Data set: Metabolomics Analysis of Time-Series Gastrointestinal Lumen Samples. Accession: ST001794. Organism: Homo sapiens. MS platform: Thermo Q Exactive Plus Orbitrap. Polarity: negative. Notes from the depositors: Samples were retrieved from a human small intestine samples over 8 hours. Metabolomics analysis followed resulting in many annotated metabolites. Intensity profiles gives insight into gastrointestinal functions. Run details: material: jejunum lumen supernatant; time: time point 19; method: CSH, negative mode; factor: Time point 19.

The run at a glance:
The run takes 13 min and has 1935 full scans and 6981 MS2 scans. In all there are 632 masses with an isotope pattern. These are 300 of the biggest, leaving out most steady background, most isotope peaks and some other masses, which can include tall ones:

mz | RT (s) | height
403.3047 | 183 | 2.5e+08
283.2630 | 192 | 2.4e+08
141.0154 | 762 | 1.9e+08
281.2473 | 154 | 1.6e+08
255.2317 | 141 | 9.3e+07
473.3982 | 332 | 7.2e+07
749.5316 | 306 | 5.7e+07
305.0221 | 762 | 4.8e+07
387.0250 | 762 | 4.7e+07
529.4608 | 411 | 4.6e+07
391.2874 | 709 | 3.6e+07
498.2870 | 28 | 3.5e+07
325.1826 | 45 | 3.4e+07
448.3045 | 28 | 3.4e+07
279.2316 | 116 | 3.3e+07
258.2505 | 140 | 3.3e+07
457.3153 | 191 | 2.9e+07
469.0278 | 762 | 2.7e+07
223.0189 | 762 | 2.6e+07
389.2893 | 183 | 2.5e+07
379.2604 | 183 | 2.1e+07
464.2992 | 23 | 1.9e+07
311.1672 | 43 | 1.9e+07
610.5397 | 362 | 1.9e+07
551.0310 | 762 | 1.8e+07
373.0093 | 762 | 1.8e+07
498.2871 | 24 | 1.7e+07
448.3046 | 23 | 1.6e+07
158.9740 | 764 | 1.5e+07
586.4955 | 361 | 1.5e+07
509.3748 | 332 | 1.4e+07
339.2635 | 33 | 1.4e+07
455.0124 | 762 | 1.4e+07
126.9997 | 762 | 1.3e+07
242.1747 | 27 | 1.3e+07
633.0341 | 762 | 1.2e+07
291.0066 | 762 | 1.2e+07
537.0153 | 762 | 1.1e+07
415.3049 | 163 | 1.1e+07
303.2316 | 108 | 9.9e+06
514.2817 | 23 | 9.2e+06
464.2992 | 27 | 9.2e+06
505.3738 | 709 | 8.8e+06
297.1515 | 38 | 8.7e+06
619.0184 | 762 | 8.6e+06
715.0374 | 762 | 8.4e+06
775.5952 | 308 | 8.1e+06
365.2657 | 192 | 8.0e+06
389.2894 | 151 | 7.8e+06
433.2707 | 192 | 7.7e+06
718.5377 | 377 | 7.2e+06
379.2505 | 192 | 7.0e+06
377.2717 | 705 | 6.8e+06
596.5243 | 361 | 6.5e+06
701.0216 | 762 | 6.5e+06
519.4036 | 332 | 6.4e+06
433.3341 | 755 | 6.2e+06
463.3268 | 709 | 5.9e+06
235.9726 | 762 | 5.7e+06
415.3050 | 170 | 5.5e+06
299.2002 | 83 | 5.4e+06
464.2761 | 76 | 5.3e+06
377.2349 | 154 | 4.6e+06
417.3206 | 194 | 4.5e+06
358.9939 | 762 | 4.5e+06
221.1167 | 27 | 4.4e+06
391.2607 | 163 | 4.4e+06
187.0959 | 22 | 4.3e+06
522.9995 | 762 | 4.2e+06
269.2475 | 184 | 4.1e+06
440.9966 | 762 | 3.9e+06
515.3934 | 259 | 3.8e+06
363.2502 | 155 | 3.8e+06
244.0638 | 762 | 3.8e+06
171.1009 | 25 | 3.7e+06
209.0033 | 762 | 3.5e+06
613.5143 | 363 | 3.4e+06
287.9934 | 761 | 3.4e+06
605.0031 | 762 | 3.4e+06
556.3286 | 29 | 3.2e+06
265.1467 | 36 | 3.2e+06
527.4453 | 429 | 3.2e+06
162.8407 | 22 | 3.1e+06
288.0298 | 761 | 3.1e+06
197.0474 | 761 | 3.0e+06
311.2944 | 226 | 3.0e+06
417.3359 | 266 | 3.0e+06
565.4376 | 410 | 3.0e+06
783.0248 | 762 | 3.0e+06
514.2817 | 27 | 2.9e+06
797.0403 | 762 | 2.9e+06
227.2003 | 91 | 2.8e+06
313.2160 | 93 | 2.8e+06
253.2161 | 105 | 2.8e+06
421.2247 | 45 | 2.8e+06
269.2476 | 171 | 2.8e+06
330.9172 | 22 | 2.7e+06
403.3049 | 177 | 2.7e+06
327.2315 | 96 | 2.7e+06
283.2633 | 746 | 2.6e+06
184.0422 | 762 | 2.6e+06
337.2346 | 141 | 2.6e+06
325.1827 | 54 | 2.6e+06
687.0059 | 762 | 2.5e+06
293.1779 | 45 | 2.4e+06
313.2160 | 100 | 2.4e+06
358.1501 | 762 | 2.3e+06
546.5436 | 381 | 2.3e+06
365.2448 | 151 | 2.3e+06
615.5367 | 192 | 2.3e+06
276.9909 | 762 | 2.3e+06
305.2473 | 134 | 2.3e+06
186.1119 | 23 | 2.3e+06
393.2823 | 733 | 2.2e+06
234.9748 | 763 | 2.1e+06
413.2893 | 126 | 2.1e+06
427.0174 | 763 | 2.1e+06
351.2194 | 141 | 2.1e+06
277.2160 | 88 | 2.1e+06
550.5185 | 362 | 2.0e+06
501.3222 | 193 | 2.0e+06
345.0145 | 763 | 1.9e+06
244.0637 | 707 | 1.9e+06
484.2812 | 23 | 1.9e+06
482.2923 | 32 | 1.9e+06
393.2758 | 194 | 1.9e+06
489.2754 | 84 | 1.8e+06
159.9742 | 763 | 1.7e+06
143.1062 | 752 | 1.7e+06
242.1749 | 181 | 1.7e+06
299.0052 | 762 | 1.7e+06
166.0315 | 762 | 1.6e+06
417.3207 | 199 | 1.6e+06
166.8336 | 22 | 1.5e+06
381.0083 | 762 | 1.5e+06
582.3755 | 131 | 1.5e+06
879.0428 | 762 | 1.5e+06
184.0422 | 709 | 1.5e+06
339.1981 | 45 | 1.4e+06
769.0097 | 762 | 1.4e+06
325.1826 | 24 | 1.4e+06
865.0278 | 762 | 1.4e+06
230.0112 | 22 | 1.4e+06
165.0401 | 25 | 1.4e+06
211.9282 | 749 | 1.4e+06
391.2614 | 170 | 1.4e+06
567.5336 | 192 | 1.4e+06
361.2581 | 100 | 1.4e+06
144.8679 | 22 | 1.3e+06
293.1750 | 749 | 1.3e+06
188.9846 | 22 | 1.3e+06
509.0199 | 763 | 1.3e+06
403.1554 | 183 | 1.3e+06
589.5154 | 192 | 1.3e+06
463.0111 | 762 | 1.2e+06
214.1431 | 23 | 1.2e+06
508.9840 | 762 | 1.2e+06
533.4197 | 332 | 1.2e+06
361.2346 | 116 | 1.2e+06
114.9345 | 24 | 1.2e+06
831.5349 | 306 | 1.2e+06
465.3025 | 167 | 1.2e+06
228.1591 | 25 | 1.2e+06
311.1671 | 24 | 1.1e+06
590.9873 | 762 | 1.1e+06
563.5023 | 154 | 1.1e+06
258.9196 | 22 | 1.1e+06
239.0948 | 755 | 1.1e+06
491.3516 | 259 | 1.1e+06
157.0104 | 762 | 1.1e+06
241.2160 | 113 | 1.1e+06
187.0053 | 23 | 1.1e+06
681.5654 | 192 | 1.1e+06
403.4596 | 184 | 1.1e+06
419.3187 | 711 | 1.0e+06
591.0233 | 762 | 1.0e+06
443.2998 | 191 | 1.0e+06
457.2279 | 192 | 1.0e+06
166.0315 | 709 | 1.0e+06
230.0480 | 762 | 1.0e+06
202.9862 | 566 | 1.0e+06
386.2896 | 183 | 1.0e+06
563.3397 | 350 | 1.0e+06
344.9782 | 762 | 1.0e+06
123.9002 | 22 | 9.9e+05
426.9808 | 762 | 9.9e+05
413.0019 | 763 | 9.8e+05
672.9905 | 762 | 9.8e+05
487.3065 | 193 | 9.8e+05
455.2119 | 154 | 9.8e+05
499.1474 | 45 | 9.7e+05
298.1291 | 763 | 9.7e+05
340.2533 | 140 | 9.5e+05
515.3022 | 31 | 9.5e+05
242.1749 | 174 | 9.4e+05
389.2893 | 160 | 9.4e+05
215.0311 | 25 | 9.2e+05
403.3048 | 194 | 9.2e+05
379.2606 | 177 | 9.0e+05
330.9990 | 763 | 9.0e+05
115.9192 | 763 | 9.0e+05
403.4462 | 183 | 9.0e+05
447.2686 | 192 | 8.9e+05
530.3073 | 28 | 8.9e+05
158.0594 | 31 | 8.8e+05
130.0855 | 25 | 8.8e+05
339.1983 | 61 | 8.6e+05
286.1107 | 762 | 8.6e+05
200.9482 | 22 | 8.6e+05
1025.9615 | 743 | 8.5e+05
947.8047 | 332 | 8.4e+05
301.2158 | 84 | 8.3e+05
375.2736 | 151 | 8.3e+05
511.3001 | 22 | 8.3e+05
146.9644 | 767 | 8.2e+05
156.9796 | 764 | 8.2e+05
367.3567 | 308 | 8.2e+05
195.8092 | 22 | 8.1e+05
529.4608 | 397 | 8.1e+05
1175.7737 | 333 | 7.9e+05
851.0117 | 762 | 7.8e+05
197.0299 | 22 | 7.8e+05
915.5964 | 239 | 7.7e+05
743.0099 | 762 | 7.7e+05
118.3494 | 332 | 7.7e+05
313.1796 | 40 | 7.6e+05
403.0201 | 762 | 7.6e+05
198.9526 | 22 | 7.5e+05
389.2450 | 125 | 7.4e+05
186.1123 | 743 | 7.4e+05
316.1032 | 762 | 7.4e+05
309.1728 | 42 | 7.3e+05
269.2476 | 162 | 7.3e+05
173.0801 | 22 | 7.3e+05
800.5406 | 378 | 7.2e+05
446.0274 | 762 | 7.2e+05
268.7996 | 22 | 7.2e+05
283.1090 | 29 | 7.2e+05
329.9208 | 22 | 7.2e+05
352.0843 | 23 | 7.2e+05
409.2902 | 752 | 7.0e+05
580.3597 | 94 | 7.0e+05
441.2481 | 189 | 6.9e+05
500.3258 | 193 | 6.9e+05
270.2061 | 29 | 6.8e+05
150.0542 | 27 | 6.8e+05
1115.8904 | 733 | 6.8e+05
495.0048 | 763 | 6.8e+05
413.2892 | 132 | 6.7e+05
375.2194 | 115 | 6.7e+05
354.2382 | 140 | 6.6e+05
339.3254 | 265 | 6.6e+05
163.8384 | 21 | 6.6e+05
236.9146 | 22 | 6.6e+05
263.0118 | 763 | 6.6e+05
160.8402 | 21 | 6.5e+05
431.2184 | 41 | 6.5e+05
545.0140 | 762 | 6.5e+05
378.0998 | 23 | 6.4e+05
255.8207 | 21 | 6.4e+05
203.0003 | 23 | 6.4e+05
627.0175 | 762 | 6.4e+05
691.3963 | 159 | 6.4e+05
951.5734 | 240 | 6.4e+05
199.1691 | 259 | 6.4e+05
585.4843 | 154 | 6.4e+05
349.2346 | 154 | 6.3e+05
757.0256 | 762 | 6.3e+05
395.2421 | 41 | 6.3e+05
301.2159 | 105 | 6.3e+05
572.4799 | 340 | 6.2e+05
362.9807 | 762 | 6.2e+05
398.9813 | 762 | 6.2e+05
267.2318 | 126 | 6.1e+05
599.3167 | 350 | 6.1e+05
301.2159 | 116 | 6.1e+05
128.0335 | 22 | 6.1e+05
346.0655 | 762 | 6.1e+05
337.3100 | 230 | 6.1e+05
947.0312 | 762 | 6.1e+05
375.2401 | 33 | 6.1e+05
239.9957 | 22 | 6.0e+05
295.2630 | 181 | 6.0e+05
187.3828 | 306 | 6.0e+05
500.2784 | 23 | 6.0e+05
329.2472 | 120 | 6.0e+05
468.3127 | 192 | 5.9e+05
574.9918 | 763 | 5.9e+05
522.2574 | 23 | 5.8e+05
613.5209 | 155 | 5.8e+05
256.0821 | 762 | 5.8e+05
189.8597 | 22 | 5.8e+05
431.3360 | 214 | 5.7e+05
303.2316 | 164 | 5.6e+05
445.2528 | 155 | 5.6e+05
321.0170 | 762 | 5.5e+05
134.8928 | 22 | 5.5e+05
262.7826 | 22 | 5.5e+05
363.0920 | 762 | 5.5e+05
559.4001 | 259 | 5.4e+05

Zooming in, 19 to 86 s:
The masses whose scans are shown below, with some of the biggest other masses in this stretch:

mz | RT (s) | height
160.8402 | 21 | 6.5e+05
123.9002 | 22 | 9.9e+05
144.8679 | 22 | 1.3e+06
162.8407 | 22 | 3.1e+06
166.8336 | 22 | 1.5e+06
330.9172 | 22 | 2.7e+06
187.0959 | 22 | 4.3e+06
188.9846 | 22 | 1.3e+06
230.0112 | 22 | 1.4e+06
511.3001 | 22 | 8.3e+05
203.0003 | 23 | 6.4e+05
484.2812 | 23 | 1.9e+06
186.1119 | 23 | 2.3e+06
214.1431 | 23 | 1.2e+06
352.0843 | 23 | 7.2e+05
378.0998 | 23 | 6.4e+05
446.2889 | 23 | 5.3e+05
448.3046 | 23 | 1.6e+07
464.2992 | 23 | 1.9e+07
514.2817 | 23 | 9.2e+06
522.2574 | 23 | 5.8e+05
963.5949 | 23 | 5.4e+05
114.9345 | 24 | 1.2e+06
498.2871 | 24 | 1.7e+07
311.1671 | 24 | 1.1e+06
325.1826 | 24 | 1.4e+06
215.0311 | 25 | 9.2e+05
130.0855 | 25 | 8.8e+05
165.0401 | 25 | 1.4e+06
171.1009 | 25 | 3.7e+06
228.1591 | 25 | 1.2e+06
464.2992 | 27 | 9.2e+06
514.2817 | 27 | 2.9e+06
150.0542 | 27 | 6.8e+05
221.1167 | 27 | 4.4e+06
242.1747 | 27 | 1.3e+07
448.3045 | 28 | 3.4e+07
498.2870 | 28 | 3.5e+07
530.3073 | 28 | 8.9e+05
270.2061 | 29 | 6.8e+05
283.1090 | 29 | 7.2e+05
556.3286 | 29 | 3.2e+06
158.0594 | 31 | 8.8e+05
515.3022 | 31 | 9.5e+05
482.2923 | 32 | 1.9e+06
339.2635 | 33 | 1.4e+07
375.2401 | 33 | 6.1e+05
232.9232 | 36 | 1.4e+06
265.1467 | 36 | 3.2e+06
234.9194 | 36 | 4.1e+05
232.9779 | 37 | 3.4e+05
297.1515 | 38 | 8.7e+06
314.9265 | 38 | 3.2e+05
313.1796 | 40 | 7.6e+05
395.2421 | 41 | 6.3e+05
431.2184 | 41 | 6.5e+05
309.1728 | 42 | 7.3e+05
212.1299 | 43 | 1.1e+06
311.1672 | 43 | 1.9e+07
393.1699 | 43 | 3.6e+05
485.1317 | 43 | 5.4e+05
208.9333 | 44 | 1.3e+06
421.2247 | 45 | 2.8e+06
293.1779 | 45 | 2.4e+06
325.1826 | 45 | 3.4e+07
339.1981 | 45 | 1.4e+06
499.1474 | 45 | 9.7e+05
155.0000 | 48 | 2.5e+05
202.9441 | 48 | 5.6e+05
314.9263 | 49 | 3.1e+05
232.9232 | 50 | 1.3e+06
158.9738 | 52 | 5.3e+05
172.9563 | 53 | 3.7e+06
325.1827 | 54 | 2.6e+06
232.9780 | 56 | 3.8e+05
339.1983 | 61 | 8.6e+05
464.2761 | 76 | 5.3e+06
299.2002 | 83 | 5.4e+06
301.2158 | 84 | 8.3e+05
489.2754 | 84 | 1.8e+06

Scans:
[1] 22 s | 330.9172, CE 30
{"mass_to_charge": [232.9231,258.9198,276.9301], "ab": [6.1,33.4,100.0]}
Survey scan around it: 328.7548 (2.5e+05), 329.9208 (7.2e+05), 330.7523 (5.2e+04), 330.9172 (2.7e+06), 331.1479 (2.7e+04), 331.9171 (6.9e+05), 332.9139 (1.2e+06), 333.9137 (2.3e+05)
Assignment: Reads as inorganic or metal-containing ion. Estimated probability 0.80.

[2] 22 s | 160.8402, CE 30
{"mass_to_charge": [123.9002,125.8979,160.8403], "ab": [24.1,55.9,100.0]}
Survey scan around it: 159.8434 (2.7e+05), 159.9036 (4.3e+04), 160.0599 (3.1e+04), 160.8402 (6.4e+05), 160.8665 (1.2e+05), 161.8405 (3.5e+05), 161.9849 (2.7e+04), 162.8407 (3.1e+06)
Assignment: Reads as inorganic or metal-containing ion. A better scan would help confirm this. Estimated probability 0.69.

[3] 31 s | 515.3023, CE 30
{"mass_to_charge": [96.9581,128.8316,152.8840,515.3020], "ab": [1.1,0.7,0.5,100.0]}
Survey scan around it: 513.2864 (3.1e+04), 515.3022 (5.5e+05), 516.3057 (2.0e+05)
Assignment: Tentative composition C30H43O7-.

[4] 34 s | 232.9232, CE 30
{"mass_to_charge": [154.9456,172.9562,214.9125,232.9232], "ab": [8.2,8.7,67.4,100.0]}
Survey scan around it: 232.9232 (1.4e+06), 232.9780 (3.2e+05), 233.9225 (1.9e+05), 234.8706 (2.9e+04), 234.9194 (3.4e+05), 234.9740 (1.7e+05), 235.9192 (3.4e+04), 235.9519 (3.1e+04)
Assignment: Reads as inorganic or metal-containing ion. A better scan would help confirm this. Estimated probability 0.77.

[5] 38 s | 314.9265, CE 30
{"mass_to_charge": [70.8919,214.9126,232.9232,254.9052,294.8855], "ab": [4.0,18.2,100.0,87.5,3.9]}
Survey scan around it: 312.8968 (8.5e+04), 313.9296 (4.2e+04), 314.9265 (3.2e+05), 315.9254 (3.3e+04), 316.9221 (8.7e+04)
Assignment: Reads as inorganic or metal-containing ion. Estimated probability 0.80.

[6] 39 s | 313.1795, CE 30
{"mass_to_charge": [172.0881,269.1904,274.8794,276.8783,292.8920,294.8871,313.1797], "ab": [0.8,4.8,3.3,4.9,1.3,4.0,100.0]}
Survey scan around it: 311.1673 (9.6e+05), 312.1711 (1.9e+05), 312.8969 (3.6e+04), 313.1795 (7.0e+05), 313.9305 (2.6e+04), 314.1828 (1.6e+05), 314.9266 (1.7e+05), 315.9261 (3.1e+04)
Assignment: Tentative composition C18H26NaO3-. Another ion of the same compound would help confirm this.

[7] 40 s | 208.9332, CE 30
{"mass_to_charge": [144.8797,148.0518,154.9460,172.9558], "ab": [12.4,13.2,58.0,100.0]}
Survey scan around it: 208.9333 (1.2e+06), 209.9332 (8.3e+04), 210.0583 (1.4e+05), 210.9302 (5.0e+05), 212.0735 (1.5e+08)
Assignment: Reads as inorganic or metal-containing ion. Estimated probability 0.65.

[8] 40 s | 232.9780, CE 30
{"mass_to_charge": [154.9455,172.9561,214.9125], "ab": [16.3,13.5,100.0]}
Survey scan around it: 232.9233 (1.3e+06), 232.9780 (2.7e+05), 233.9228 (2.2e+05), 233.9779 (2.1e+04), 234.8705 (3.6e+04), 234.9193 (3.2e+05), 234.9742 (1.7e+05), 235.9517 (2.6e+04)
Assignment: Reads as inorganic or metal-containing ion. Estimated probability 0.80. The spectrum may be mixed.

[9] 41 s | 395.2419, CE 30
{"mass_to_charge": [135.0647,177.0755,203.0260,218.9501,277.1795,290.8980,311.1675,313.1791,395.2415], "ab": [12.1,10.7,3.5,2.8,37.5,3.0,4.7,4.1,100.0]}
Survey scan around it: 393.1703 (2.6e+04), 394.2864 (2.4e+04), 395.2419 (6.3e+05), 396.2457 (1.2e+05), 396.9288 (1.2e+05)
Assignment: Tentative composition C20H34F3O4-. Another ion of the same compound would help confirm this. Estimated probability 0.72.
Peaks:
m/z 313.1791 C18H24F3O-
m/z 395.2415 precursor

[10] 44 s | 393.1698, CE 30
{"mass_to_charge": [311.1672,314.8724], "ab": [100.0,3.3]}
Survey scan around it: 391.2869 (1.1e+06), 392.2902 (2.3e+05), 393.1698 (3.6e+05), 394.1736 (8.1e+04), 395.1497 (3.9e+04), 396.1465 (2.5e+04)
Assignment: Tentative formulas, best first: C16H29N2O7S-, score 0.08. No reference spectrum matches.

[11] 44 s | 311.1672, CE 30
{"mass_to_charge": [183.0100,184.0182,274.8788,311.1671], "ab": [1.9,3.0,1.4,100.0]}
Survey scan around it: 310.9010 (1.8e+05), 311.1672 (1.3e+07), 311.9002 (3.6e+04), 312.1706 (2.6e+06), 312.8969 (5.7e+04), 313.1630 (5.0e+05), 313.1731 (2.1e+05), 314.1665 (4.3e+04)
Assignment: Tentative composition C20H23O3-. Possibly formed in the source. Estimated probability 0.51.

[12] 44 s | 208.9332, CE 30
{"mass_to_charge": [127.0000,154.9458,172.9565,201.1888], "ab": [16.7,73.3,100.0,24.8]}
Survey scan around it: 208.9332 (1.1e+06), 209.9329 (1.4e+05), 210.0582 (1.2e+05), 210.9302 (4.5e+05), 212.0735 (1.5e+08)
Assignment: C7H4Cl3O-; most likely C7H5Cl3O as [M-H]-. No structure assigned. A better scan would help confirm this. Estimated probability 0.80.
Peaks:
m/z 172.9565 C7H3Cl2O- loss of HCl

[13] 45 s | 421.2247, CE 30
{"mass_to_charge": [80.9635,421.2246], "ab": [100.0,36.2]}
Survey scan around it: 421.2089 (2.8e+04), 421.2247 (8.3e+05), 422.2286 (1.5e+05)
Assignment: Ion formula C20H37O7S-; adduct and structure open. A better scan would help confirm this. Much of the strong signal is not assigned to this ion.

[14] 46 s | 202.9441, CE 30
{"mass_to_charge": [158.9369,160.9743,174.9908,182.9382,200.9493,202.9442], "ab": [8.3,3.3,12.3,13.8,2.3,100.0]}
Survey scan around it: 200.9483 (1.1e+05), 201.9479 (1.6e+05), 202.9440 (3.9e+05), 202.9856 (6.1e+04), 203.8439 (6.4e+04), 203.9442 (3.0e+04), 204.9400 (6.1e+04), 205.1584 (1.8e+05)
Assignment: Reads as inorganic or metal-containing ion. Estimated probability 0.80.

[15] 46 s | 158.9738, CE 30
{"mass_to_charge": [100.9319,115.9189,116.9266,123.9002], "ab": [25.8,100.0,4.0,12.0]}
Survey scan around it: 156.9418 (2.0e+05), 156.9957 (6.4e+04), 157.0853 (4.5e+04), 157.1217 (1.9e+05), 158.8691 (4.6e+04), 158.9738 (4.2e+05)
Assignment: Reads as inorganic or metal-containing ion. Estimated probability 0.80.

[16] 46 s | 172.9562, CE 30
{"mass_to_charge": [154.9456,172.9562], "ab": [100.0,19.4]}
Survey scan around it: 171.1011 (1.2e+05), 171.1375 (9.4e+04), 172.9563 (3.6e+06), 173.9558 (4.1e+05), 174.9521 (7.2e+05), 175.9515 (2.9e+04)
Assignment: Tentative composition C7H3Cl2O-. Possibly formed in the source. Estimated probability 0.88.

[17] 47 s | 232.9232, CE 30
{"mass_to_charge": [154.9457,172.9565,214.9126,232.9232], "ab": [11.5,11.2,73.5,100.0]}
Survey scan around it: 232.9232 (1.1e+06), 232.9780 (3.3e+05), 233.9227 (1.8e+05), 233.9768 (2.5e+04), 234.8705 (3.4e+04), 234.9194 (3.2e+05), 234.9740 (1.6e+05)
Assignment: Reads as inorganic or metal-containing ion. A better scan would help confirm this. Estimated probability 0.77.

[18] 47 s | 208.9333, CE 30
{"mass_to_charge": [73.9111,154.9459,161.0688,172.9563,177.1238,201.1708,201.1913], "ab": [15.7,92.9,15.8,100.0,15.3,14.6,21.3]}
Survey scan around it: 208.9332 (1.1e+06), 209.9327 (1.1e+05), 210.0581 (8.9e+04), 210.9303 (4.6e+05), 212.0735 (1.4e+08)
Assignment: C7H4Cl3O-; most likely C7H5Cl3O as [M-H]-. No structure assigned. A better scan would help confirm this. Estimated probability 0.75.
Peaks:
m/z 172.9563 C7H3Cl2O- loss of HCl

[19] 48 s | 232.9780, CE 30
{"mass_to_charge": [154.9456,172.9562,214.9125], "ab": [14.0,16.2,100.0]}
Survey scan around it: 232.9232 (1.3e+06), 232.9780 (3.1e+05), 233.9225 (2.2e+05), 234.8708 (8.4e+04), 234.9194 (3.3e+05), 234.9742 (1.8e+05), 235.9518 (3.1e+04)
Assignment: Reads as inorganic or metal-containing ion. Estimated probability 0.80. The spectrum may be mixed.

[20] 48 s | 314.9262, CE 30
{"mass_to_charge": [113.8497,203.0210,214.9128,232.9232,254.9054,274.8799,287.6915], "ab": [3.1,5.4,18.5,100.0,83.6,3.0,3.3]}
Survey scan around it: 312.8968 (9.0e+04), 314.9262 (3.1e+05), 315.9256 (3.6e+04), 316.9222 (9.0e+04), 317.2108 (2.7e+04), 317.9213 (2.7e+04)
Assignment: Reads as inorganic or metal-containing ion. Estimated probability 0.80.

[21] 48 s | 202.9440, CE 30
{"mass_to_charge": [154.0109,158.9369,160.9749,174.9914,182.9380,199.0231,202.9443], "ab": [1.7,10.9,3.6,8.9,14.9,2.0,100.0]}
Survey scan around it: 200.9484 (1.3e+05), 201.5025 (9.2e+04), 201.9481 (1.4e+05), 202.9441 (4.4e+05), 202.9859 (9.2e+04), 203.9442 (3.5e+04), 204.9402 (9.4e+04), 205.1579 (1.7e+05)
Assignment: Reads as inorganic or metal-containing ion. Estimated probability 0.80.

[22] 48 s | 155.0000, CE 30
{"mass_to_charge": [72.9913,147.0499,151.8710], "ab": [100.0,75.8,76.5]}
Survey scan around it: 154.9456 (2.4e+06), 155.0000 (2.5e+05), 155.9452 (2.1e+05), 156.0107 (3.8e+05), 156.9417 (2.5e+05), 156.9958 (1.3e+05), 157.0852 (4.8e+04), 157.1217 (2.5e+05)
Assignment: Tentative composition C6H3O5-. A better scan would help confirm this. The spectrum may be mixed.

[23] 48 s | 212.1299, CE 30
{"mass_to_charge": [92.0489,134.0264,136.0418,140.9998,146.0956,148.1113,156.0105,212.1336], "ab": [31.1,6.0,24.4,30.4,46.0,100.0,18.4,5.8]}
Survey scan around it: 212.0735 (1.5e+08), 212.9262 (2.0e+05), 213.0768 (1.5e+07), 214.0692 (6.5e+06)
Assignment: Tentative formulas, best first: C11H18NO3-, score 0.67. If right, neutral C11H19NO3, [M-H]-. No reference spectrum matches. The spectrum may be mixed.

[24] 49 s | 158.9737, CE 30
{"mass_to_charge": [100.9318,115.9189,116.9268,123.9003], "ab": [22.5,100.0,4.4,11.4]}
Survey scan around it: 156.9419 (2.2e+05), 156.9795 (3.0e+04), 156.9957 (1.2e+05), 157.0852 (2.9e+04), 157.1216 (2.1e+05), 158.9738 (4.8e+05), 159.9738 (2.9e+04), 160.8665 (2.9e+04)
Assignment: Reads as inorganic or metal-containing ion. Estimated probability 0.80.

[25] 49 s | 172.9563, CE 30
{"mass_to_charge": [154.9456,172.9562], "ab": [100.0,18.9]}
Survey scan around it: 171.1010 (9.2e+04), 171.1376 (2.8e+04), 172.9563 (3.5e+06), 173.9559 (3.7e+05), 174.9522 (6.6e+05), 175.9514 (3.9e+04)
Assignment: Tentative composition C7H3Cl2O-. Possibly formed in the source. Estimated probability 0.83.

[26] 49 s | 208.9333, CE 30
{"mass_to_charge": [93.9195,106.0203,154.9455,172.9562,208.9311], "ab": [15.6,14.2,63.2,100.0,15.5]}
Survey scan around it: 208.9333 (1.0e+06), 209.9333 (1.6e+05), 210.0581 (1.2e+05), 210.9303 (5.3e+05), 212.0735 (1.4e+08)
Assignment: C7H4Cl3O-; most likely C7H5Cl3O as [M-H]-. No structure assigned. A better scan would help confirm this. Estimated probability 0.75.
Peaks:
m/z 172.9562 C7H3Cl2O- loss of HCl

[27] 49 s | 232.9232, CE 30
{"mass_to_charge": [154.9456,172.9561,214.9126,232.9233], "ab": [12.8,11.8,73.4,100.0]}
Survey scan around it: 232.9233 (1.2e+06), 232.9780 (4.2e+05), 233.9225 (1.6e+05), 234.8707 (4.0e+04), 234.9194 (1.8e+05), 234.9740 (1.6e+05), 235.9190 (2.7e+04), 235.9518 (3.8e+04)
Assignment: Reads as inorganic or metal-containing ion. A better scan would help confirm this. Estimated probability 0.77.

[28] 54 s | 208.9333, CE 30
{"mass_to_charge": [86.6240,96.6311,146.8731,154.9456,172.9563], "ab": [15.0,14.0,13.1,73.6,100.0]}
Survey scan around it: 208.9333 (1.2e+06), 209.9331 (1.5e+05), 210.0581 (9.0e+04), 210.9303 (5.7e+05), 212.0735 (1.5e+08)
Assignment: C7H4Cl3O-; most likely C7H5Cl3O as [M-H]-. No structure assigned. Estimated probability 0.72.
Peaks:
m/z 172.9563 C7H3Cl2O- loss of HCl

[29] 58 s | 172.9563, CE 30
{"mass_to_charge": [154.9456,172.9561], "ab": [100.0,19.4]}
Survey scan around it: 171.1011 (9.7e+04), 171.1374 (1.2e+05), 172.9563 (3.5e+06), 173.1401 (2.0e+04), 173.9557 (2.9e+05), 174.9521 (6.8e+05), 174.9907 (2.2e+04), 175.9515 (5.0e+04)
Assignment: Ion formula C7H3Cl2O-; adduct and structure open. Possibly formed in the source. Estimated probability 0.92.

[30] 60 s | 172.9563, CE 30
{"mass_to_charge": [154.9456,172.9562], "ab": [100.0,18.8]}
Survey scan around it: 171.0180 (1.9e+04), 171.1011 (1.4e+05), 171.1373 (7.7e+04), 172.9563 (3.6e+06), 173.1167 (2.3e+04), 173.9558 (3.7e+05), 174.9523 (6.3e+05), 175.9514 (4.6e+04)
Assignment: Ion formula C7H3Cl2O-; adduct and structure open. Possibly formed in the source. Estimated probability 0.92.

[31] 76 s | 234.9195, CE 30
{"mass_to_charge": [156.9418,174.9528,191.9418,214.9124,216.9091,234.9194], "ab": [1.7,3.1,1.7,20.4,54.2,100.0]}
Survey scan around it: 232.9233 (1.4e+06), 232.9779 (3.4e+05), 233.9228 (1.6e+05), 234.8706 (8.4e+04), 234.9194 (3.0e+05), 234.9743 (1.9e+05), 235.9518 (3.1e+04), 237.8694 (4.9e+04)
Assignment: Mass differences fit H2O to 216.9091, HF to 214.9124. No confident formula. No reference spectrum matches.

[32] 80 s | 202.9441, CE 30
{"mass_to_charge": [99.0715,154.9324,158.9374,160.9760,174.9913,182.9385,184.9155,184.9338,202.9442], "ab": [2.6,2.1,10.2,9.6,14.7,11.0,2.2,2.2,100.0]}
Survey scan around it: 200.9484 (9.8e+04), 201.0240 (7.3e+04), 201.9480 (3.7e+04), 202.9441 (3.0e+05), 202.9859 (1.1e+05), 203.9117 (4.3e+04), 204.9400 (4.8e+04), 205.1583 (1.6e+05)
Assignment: Reads as inorganic or metal-containing ion. Estimated probability 0.80.

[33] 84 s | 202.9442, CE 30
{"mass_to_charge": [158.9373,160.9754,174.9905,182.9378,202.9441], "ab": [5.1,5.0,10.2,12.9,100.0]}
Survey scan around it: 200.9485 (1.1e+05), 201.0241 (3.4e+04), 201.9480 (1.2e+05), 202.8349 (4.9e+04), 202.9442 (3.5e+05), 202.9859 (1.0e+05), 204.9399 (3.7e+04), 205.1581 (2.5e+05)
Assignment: Reads as inorganic or metal-containing ion. Estimated probability 0.80.

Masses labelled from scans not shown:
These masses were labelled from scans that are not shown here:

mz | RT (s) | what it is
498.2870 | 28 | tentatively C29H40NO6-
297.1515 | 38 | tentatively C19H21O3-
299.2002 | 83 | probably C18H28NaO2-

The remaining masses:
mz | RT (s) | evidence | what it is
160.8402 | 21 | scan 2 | probably an inorganic or metal-containing ion
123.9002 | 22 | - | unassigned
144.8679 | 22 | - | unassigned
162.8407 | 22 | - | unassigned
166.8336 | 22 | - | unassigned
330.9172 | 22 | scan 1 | probably an inorganic or metal-containing ion
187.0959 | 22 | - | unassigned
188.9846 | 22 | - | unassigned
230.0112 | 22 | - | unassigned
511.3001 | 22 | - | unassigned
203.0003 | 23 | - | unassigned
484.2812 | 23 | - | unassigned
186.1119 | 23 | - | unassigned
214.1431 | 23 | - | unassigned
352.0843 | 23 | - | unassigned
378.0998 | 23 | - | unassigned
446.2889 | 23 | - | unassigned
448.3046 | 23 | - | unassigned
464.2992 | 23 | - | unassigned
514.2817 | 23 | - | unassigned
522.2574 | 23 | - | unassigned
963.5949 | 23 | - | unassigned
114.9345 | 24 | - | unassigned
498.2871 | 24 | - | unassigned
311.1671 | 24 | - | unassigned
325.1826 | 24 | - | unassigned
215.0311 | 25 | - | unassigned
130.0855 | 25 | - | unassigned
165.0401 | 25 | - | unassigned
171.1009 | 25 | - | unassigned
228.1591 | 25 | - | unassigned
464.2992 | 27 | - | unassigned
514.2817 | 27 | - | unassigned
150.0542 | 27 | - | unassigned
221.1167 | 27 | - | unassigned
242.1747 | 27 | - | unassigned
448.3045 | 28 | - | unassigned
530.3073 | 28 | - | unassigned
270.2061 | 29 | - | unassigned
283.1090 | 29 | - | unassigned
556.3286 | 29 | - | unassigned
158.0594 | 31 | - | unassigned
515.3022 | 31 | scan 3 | tentatively C30H43O7-
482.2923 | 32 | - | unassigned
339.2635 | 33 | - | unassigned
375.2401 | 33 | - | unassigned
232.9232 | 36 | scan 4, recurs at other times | probably an inorganic or metal-containing ion (perhaps background, or a peak's tail)
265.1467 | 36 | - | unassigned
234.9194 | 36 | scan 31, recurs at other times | unassigned (perhaps background, or a peak's tail)
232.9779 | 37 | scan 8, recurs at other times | probably an inorganic or metal-containing ion (perhaps background, or a peak's tail)
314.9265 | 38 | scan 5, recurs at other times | probably an inorganic or metal-containing ion (perhaps background, or a peak's tail)
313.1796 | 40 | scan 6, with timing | C18H26NaO3-, probably an in-source fragment of the molecule that gives 395.2421 (tentatively C20H34F3O4-)
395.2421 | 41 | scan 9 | tentatively C20H34F3O4-
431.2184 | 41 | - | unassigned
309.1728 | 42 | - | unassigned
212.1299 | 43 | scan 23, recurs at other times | unassigned (perhaps background, or a peak's tail)
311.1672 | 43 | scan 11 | tentatively C20H23O3-
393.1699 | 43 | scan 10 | unassigned
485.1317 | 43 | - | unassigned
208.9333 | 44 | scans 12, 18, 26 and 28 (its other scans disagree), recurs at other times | probably C7H5Cl3O [M-H]- (perhaps background, or a peak's tail)
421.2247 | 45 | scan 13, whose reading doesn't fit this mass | unassigned
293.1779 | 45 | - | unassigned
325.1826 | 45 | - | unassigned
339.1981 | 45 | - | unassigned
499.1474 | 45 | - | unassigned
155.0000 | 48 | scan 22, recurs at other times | tentatively C6H3O5- (the spectrum may be mixed) (perhaps background, or a peak's tail)
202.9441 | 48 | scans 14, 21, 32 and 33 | probably an inorganic or metal-containing ion
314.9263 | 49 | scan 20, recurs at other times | probably an inorganic or metal-containing ion (perhaps background, or a peak's tail)
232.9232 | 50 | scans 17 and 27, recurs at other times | probably an inorganic or metal-containing ion (perhaps background, or a peak's tail)
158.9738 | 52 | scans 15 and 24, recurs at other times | probably an inorganic or metal-containing ion (perhaps background, or a peak's tail)
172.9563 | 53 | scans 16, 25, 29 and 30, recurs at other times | tentatively C7H3Cl2O- (perhaps background, or a peak's tail)
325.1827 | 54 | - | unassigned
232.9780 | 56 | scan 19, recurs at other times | probably an inorganic or metal-containing ion (perhaps background, or a peak's tail)
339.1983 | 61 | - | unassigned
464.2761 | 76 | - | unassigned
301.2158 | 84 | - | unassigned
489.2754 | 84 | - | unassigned